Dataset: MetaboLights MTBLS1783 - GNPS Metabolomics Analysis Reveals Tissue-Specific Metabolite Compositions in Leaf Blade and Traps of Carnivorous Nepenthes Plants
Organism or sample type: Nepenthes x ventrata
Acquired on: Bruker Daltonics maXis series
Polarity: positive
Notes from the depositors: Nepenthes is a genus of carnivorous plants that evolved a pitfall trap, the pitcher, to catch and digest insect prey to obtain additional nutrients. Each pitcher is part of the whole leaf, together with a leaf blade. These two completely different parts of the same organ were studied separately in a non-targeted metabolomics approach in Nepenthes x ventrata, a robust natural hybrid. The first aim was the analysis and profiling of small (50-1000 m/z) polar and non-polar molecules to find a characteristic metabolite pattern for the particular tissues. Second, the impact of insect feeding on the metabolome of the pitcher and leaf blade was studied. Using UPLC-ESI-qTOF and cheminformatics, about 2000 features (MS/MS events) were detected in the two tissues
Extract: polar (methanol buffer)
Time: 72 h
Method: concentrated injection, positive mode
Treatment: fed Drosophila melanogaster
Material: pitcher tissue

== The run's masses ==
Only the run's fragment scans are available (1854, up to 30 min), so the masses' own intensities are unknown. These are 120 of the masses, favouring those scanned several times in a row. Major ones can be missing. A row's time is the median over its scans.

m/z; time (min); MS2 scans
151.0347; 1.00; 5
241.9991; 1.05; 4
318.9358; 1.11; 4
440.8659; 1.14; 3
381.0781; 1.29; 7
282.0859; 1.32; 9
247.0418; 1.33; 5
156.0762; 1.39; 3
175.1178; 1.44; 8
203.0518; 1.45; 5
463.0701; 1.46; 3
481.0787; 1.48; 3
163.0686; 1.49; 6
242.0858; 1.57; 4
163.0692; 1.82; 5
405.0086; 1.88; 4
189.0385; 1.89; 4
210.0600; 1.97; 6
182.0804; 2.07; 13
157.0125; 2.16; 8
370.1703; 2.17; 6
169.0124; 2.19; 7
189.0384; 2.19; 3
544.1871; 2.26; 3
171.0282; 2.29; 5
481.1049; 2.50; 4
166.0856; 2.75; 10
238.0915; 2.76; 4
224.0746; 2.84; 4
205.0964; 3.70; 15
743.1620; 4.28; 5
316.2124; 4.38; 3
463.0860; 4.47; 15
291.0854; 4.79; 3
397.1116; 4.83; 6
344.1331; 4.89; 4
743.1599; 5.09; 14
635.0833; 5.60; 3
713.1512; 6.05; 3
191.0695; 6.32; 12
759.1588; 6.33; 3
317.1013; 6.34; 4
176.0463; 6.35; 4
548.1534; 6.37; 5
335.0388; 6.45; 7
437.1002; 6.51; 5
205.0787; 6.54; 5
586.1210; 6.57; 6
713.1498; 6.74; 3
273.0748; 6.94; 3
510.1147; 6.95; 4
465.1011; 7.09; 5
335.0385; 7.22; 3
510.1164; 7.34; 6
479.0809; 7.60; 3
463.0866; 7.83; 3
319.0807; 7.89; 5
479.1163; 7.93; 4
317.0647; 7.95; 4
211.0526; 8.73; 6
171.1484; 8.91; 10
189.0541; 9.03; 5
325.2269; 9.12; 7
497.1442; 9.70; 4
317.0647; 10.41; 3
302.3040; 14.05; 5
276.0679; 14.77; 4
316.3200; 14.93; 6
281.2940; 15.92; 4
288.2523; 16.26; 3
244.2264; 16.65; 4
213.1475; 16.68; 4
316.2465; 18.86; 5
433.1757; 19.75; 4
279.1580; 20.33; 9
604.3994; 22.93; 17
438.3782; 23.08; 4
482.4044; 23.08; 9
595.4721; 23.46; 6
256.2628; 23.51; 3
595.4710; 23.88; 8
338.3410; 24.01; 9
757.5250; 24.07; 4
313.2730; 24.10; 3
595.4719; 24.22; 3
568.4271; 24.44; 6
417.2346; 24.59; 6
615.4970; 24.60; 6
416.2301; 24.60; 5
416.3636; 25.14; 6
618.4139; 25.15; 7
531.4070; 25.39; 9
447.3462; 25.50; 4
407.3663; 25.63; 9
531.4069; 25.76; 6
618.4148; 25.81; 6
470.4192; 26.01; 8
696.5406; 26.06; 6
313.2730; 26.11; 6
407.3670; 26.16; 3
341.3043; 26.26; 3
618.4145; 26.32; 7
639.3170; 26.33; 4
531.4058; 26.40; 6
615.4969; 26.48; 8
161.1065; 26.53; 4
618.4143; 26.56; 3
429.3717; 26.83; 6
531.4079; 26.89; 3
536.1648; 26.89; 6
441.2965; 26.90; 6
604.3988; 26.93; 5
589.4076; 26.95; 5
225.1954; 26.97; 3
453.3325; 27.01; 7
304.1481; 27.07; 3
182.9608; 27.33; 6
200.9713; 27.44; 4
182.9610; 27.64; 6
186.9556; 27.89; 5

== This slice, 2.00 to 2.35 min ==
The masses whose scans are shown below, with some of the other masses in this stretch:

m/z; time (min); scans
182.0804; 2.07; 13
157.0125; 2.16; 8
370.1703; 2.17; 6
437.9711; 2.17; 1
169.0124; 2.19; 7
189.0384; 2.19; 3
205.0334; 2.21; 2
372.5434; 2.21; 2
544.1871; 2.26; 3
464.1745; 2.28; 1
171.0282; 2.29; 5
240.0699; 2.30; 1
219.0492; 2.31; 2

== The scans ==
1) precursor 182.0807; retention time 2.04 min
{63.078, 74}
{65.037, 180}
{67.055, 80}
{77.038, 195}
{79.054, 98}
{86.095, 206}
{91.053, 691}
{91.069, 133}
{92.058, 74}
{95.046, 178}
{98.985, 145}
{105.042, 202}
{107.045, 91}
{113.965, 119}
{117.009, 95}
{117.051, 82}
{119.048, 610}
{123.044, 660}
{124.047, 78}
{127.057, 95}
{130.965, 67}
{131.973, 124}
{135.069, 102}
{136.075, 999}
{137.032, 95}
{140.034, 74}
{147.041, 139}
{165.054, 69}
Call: [M+H]+ of C9H11NO3, probably Tyrosine, NC(Cc1ccc(O)cc1)C(=O)O. Class: Carboxylic acids and derivatives.
Chance of each structure for C9H11NO3 [M+H]+:
Tyrosine, NC(Cc1ccc(O)cc1)C(=O)O, p=87%
something else, p=13%
Annotated peaks:
165.054: C9H9O3+ (NH3 lost)
140.034: C6H6NO3+ (C3H6 lost)
136.075: C8H10NO+ tyrosine immonium
123.044: C7H7O2+ (C2H5NO lost)
119.048: C8H7O+ (CH5NO2 lost)
91.053: C7H7+ benzyl/tropylium
79.054: C6H7+
77.038: C6H5+ phenyl

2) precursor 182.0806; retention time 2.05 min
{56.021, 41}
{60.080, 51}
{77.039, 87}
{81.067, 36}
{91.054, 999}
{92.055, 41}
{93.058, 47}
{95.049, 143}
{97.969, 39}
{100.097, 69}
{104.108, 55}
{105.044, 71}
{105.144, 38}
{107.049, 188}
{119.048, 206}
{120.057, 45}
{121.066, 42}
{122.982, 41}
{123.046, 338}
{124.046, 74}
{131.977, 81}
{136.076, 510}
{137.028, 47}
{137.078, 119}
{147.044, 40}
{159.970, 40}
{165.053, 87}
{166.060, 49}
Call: [M+H]+ of C9H11NO3, probably Tyrosine, NC(Cc1ccc(O)cc1)C(=O)O. Class: Carboxylic acids and derivatives.
Chance of each structure for C9H11NO3 [M+H]+:
Tyrosine, NC(Cc1ccc(O)cc1)C(=O)O, p=88%
something else, p=12%
Annotated peaks:
165.053: C9H9O3+ (NH3 lost)
136.076: C8H10NO+ tyrosine immonium
119.048: C8H7O+ (CH5NO2 lost)
107.049: C7H7O+ hydroxybenzyl
95.049: C6H7O+ from *c1ccc(O)cc1
91.054: C7H7+ benzyl/tropylium
77.039: C6H5+ phenyl

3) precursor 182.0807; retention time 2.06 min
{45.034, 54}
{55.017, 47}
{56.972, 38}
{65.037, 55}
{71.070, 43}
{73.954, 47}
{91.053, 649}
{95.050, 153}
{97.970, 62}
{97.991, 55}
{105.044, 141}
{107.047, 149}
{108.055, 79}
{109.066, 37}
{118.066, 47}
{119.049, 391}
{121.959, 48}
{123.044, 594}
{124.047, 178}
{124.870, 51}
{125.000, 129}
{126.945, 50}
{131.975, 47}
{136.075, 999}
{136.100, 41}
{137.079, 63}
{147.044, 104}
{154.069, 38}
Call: [M+H]+ of C9H11NO3, probably Tyrosine, NC(Cc1ccc(O)cc1)C(=O)O. Class: Carboxylic acids and derivatives.
Chance of each structure for C9H11NO3 [M+H]+:
Tyrosine, NC(Cc1ccc(O)cc1)C(=O)O, p=87%
something else, p=13%
Annotated peaks:
147.044: C9H7O2+ (H2O + NH3 lost)
136.075: C8H10NO+ tyrosine immonium
123.044: C7H7O2+ (C2H5NO lost)
119.049: C8H7O+ (CH5NO2 lost)
95.050: C6H7O+ from *c1ccc(O)cc1
91.053: C7H7+ benzyl/tropylium
55.017: C3H3O+
45.034: C2H5O+

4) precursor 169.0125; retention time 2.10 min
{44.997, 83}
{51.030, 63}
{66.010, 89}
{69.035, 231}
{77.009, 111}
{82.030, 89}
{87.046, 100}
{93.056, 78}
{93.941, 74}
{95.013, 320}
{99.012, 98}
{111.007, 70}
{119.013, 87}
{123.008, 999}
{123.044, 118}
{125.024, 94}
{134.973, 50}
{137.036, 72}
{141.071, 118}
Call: Ion C7H5O5+, likely [M+H]+ of C7H4O5; structure open.
Chance of each structure for C7H4O5 [M+H]+:
3,4-bis(oxomethylidene)oxolane-2-carboxylic acid, O=C=C1COC(C(=O)O)C1=C=O, p=11%
something else, p=89%
Annotated peaks:
111.007: C5H3O3+ (C2H2O2 lost)
95.013: C5H3O2+ (C2H2O3 lost)
44.997: CHO2+

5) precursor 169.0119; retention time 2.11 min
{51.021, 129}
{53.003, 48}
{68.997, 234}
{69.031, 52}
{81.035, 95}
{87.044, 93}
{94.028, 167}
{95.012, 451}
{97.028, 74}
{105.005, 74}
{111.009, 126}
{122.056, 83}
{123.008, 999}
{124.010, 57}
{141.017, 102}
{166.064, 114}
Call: The ion is C7H5O5+. A better scan would help confirm this.

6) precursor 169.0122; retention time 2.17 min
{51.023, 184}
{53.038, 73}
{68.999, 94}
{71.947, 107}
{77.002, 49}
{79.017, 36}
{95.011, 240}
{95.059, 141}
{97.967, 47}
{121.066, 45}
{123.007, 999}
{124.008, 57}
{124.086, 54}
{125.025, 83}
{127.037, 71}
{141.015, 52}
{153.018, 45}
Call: Ion C7H5O5+, likely [M+H]+ of C7H4O5; structure open. A better scan would help confirm this.
Chance of each structure for C7H4O5 [M+H]+:
3-(2,5-dioxofuran-3-yl)prop-2-enoic acid, O=C(O)C=CC1=CC(=O)OC1=O, p=17%
6-formyl-4-oxopyran-2-carboxylic acid, O=Cc1cc(=O)cc(C(=O)O)o1, p=6%
O=Cc1cc(C(=O)O)oc(=O)c1 (in silico), p=4%
O=Cc1ccc(C(=O)O)oc1=O (in silico), p=3%
something else, p=70%
Annotated peaks:
53.038: C4H5+
51.023: C4H3+

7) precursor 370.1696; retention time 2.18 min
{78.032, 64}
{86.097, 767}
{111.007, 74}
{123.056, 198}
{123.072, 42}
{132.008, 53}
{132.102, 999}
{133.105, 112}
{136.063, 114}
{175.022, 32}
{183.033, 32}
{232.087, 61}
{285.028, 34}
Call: Ion formula probably C14H28NO10+. This spectrum alone may not be enough to confirm it.
Annotated peaks:
111.007: C5H3O3+

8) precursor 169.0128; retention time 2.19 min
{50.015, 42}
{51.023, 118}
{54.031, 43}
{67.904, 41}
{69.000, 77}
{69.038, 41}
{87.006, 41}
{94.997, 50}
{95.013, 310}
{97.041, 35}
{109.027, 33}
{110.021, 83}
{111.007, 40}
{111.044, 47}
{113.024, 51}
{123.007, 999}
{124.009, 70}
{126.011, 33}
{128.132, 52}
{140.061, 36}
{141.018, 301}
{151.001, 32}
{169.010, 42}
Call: Ion C7H5O5+, likely [M+H]+ of C7H4O5; structure open.
Chance of each structure for C7H4O5 [M+H]+:
6-hydroxy-3,4-dioxocyclohexa-1,5-diene-1-carboxylic acid, O=C(O)C1=CC(=O)C(=O)C=C1O, p=9%
O=C(O)c1ccc(O)c2ooc12, p=8%
6-formyl-4-oxopyran-2-carboxylic acid, O=Cc1cc(=O)cc(C(=O)O)o1, p=3%
3-(2,5-dioxofuran-3-yl)prop-2-enoic acid, O=C(O)C=CC1=CC(=O)OC1=O, p=3%
something else, p=77%
Annotated peaks:
141.018: C6H5O4+ (CO lost)
95.013: C5H3O2+ (C2H2O3 lost)
87.006: C3H3O3+ (C4H2O2 lost)
51.023: C4H3+

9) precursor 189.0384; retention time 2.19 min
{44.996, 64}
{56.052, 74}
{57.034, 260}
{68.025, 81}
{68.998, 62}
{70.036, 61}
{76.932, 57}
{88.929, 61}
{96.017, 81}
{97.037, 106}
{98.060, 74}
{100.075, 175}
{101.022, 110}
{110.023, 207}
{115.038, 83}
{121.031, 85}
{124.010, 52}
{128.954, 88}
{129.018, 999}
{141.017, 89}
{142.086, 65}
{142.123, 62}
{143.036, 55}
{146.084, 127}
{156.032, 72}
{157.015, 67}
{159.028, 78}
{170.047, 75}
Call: Ion C7H9O6+, likely [M+H]+ of C7H8O6; structure open.
Chance of each structure for C7H8O6 [M+H]+:
6-methoxy-2,5,6-trioxohexanoic acid, COC(=O)C(=O)CCC(=O)C(=O)O, p=6%
5-(1-hydroxy-2-methoxyethyl)oxolane-2,3,4-trione, COCC(O)C1OC(=O)C(=O)C1=O, p=6%
6-methoxy-2,4,5-trioxohexanoic acid, COCC(=O)C(=O)CC(=O)C(=O)O, p=5%
something else, p=83%
Annotated peaks:
159.028: C6H7O5+ (CH2O lost)
141.017: C6H5O4+ (CH4O2 lost)
129.018: C5H5O4+ (C2H4O2 lost)
115.038: C5H7O3+ (C2H2O3 lost)
101.022: C4H5O3+ (C3H4O3 lost)
57.034: C3H5O+
44.996: CHO2+

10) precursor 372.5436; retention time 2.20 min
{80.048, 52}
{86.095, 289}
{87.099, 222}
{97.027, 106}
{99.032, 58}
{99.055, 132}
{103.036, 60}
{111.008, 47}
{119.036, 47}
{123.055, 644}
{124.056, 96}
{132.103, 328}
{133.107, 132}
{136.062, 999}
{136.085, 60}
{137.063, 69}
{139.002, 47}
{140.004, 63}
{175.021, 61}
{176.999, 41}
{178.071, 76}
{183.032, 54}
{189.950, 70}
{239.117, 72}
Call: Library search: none. No confident formula. Low-mass fragments fit 123.055 C6H7N2O+, 99.055 C4H7N2O+, 86.095 C5H12N+. Often a marker: 86.095 (leucine or isoleucine immonium); isomers are possible.

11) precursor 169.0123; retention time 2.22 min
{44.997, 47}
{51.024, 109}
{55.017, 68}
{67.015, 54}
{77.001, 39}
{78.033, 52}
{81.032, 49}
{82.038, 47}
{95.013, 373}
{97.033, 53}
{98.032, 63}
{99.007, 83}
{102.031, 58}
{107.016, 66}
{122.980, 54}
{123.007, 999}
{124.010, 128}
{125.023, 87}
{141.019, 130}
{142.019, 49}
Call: Ion C7H5O5+, likely [M+H]+ of C7H4O5; structure open. A better scan would help confirm this.
Chance of each structure for C7H4O5 [M+H]+:
3-(2,5-dioxofuran-3-yl)prop-2-enoic acid, O=C(O)C=CC1=CC(=O)OC1=O, p=17%
6-formyl-4-oxopyran-2-carboxylic acid, O=Cc1cc(=O)cc(C(=O)O)o1, p=6%
O=Cc1cc(C(=O)O)oc(=O)c1 (in silico), p=4%
O=Cc1ccc(C(=O)O)oc1=O (in silico), p=3%
something else, p=70%
Annotated peaks:
125.023: C6H5O3+ (CO2 lost)
99.007: C4H3O3+ (C3H2O2 lost)
95.013: C5H3O2+ (C2H2O3 lost)
55.017: C3H3O+
51.024: C4H3+
44.997: CHO2+

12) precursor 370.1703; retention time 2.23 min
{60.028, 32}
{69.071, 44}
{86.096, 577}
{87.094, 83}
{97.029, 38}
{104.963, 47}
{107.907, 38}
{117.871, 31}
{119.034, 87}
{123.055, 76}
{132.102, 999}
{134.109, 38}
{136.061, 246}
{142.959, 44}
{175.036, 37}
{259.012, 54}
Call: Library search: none. No confident formula. Low-mass fragments fit 132.102 C6H14NO2+, 86.096 C5H12N+. Often a marker: 86.096 (leucine or isoleucine immonium); isomers are possible.

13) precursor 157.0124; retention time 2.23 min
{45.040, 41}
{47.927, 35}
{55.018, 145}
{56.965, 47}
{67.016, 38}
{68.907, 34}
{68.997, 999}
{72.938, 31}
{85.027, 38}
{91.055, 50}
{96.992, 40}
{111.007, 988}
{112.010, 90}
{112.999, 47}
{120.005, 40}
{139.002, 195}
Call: The ion is C6H5O5+.
Annotated peaks:
111.007: C5H3O3+ (CH2O2 lost)
68.997: C3HO2+ (C3H4O3 lost)
55.018: C3H3O+

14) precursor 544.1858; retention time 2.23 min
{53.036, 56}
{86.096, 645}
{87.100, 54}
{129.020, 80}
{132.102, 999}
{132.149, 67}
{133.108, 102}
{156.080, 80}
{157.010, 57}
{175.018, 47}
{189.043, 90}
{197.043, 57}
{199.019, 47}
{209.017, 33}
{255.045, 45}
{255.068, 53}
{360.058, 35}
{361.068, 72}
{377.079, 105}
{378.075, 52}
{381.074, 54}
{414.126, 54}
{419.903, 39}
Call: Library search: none. No confident formula. Low-mass fragments fit 156.080 C11H10N+, 132.149 C6H18N3+, 132.102 C6H14NO2+, 86.096 C5H12N+. Often a marker: 86.096 (leucine or isoleucine immonium); isomers are possible.

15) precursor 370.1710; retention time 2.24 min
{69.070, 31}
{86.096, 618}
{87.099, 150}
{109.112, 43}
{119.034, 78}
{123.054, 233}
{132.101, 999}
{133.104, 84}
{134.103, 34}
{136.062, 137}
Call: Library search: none. No confident formula. Low-mass fragments fit 86.096 C5H12N+. Often a marker: 86.096 (leucine or isoleucine immonium); isomers are possible.

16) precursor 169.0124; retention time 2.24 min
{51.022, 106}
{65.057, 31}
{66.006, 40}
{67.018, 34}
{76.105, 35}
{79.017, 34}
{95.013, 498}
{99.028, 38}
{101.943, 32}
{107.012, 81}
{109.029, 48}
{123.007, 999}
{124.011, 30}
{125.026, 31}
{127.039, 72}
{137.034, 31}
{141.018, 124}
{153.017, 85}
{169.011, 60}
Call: The ion is C7H5O5+.
Annotated peaks:
169.011: C7H5O5+ precursor
141.018: C6H5O4+ (CO lost)
95.013: C5H3O2+ (C2H2O3 lost)
51.022: C4H3+

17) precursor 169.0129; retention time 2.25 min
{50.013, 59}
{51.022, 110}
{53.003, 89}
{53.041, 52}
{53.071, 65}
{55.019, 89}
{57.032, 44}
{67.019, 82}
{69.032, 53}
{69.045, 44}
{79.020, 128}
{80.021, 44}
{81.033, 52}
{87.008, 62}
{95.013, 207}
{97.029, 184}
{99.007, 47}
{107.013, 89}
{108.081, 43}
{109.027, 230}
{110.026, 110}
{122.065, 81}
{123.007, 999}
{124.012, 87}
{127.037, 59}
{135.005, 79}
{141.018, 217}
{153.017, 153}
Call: Ion C7H5O5+, likely [M+H]+ of C7H4O5; structure open.
Chance of each structure for C7H4O5 [M+H]+:
6-hydroxy-3,4-dioxocyclohexa-1,5-diene-1-carboxylic acid, O=C(O)C1=CC(=O)C(=O)C=C1O, p=9%
O=C(O)c1ccc(O)c2ooc12, p=8%
6-formyl-4-oxopyran-2-carboxylic acid, O=Cc1cc(=O)cc(C(=O)O)o1, p=3%
3-(2,5-dioxofuran-3-yl)prop-2-enoic acid, O=C(O)C=CC1=CC(=O)OC1=O, p=3%
something else, p=77%
Annotated peaks:
141.018: C6H5O4+ (CO lost)
99.007: C4H3O3+ (C3H2O2 lost)
97.029: C5H5O2+ (C2O3 lost)
95.013: C5H3O2+ (C2H2O3 lost)
87.008: C3H3O3+ (C4H2O2 lost)
81.033: C5H5O+ (C2O4 lost)
69.032: C4H5O+ (C3O4 lost)
53.003: C3HO+
51.022: C4H3+

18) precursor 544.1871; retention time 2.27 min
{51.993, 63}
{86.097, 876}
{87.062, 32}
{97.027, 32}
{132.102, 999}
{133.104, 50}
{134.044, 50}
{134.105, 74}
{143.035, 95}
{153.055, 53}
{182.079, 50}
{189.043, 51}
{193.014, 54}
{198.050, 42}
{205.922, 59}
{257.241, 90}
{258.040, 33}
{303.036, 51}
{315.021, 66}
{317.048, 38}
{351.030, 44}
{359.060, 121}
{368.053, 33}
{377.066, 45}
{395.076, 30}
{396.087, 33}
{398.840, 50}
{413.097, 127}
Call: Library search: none. No confident formula. Low-mass fragments fit 153.055 C8H9O3+, 132.102 C6H14NO2+, 86.097 C5H12N+. Often a marker: 86.097 (leucine or isoleucine immonium); isomers are possible.

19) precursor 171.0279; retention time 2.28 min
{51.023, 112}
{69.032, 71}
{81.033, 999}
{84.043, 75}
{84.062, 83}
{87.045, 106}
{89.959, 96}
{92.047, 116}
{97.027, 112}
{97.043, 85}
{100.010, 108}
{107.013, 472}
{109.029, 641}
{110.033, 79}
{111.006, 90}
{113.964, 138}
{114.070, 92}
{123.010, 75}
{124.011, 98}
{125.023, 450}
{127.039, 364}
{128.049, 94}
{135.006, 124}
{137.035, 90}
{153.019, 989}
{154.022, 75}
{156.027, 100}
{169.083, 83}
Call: [M+H]+ of C7H6O5; a weak lead is Gallic acid, O=C(O)c1cc(O)c(O)c(O)c1 or something close to it. A better scan would help confirm this.
Chance of each structure for C7H6O5 [M+H]+:
Gallic acid, O=C(O)c1cc(O)c(O)c(O)c1, p=32%
4-hydroxy-3,5-dioxocyclohexene-1-carboxylic acid, O=C(O)C1=CC(=O)C(O)C(=O)C1, p=4%
something else, p=64%
Annotated peaks:
127.039: C6H7O3+ (CO2 lost)
125.023: C6H5O3+ (CH2O2 lost)
109.029: C6H5O2+ (CH2O3 lost)
81.033: C5H5O+ (C2H2O4 lost)
69.032: C4H5O+
51.023: C4H3+

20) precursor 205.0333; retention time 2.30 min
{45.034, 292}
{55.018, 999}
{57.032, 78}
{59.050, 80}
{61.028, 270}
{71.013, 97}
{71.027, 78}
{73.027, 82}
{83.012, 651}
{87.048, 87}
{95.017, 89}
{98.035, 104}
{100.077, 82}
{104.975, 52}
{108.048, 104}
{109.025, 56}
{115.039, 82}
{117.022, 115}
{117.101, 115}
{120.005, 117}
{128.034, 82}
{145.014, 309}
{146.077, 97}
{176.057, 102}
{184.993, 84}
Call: The ion is C7H9O7+. A better scan would help confirm this.
Annotated peaks:
115.039: C5H7O3+ (C2H2O4 lost)
83.012: C4H3O2+
71.013: C3H3O2+
61.028: C2H5O2+
55.018: C3H3O+

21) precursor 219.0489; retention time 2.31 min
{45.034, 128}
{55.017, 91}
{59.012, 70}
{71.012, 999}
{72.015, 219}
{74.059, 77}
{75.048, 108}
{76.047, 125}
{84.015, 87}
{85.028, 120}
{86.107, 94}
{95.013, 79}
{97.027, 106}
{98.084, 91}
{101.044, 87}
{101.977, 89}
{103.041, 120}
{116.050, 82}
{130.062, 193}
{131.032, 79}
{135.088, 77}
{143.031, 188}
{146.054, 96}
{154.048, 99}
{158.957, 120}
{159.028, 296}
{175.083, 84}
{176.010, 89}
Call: Ion formula probably C8H11O7+.
Annotated peaks:
159.028: C6H7O5+ (C2H4O2 lost)
97.027: C5H5O2+
95.013: C5H3O2+
85.028: C4H5O2+
71.012: C3H3O2+
59.012: C2H3O2+
55.017: C3H3O+
45.034: C2H5O+

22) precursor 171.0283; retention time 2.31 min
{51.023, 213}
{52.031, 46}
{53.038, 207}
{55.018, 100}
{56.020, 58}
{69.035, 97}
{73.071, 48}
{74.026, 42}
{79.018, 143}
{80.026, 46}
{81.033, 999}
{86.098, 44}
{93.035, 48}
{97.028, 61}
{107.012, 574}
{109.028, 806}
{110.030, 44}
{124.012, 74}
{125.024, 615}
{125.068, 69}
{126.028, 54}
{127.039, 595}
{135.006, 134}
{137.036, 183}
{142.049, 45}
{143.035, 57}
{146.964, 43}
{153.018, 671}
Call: [M+H]+ of C7H6O5. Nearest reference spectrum Gallic acid, O=C(O)c1cc(O)c(O)c(O)c1; the fit is partial, so an isomer is as likely. Belongs to Benzenoids / Benzene and substituted derivatives.
Annotated peaks:
153.018: C7H5O4+ (H2O lost)
127.039: C6H7O3+ (CO2 lost)
125.024: C6H5O3+ (CH2O2 lost)
109.028: C6H5O2+ (CH2O3 lost)
97.028: C5H5O2+ (C2H2O3 lost)
81.033: C5H5O+ (C2H2O4 lost)
55.018: C3H3O+
53.038: C4H5+

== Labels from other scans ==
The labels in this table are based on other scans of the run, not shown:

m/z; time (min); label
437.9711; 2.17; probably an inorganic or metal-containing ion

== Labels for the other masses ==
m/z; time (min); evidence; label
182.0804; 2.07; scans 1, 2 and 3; likely Tyrosine, C9H11NO3 [M+H]+
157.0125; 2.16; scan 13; C6H5O5+
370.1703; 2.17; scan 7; tentatively C14H28NO10+
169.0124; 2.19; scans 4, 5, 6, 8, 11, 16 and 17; probably C7H4O5 [M+H]+
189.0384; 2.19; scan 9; probably C7H8O6 [M+H]+
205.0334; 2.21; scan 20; probably C7H9O7+
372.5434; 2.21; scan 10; unlabelled
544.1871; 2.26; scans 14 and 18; unlabelled
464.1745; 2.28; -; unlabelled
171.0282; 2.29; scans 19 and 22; tentatively Gallic acid or an isomer, C7H6O5 [M+H]+
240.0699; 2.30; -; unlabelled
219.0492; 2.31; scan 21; tentatively C8H11O7+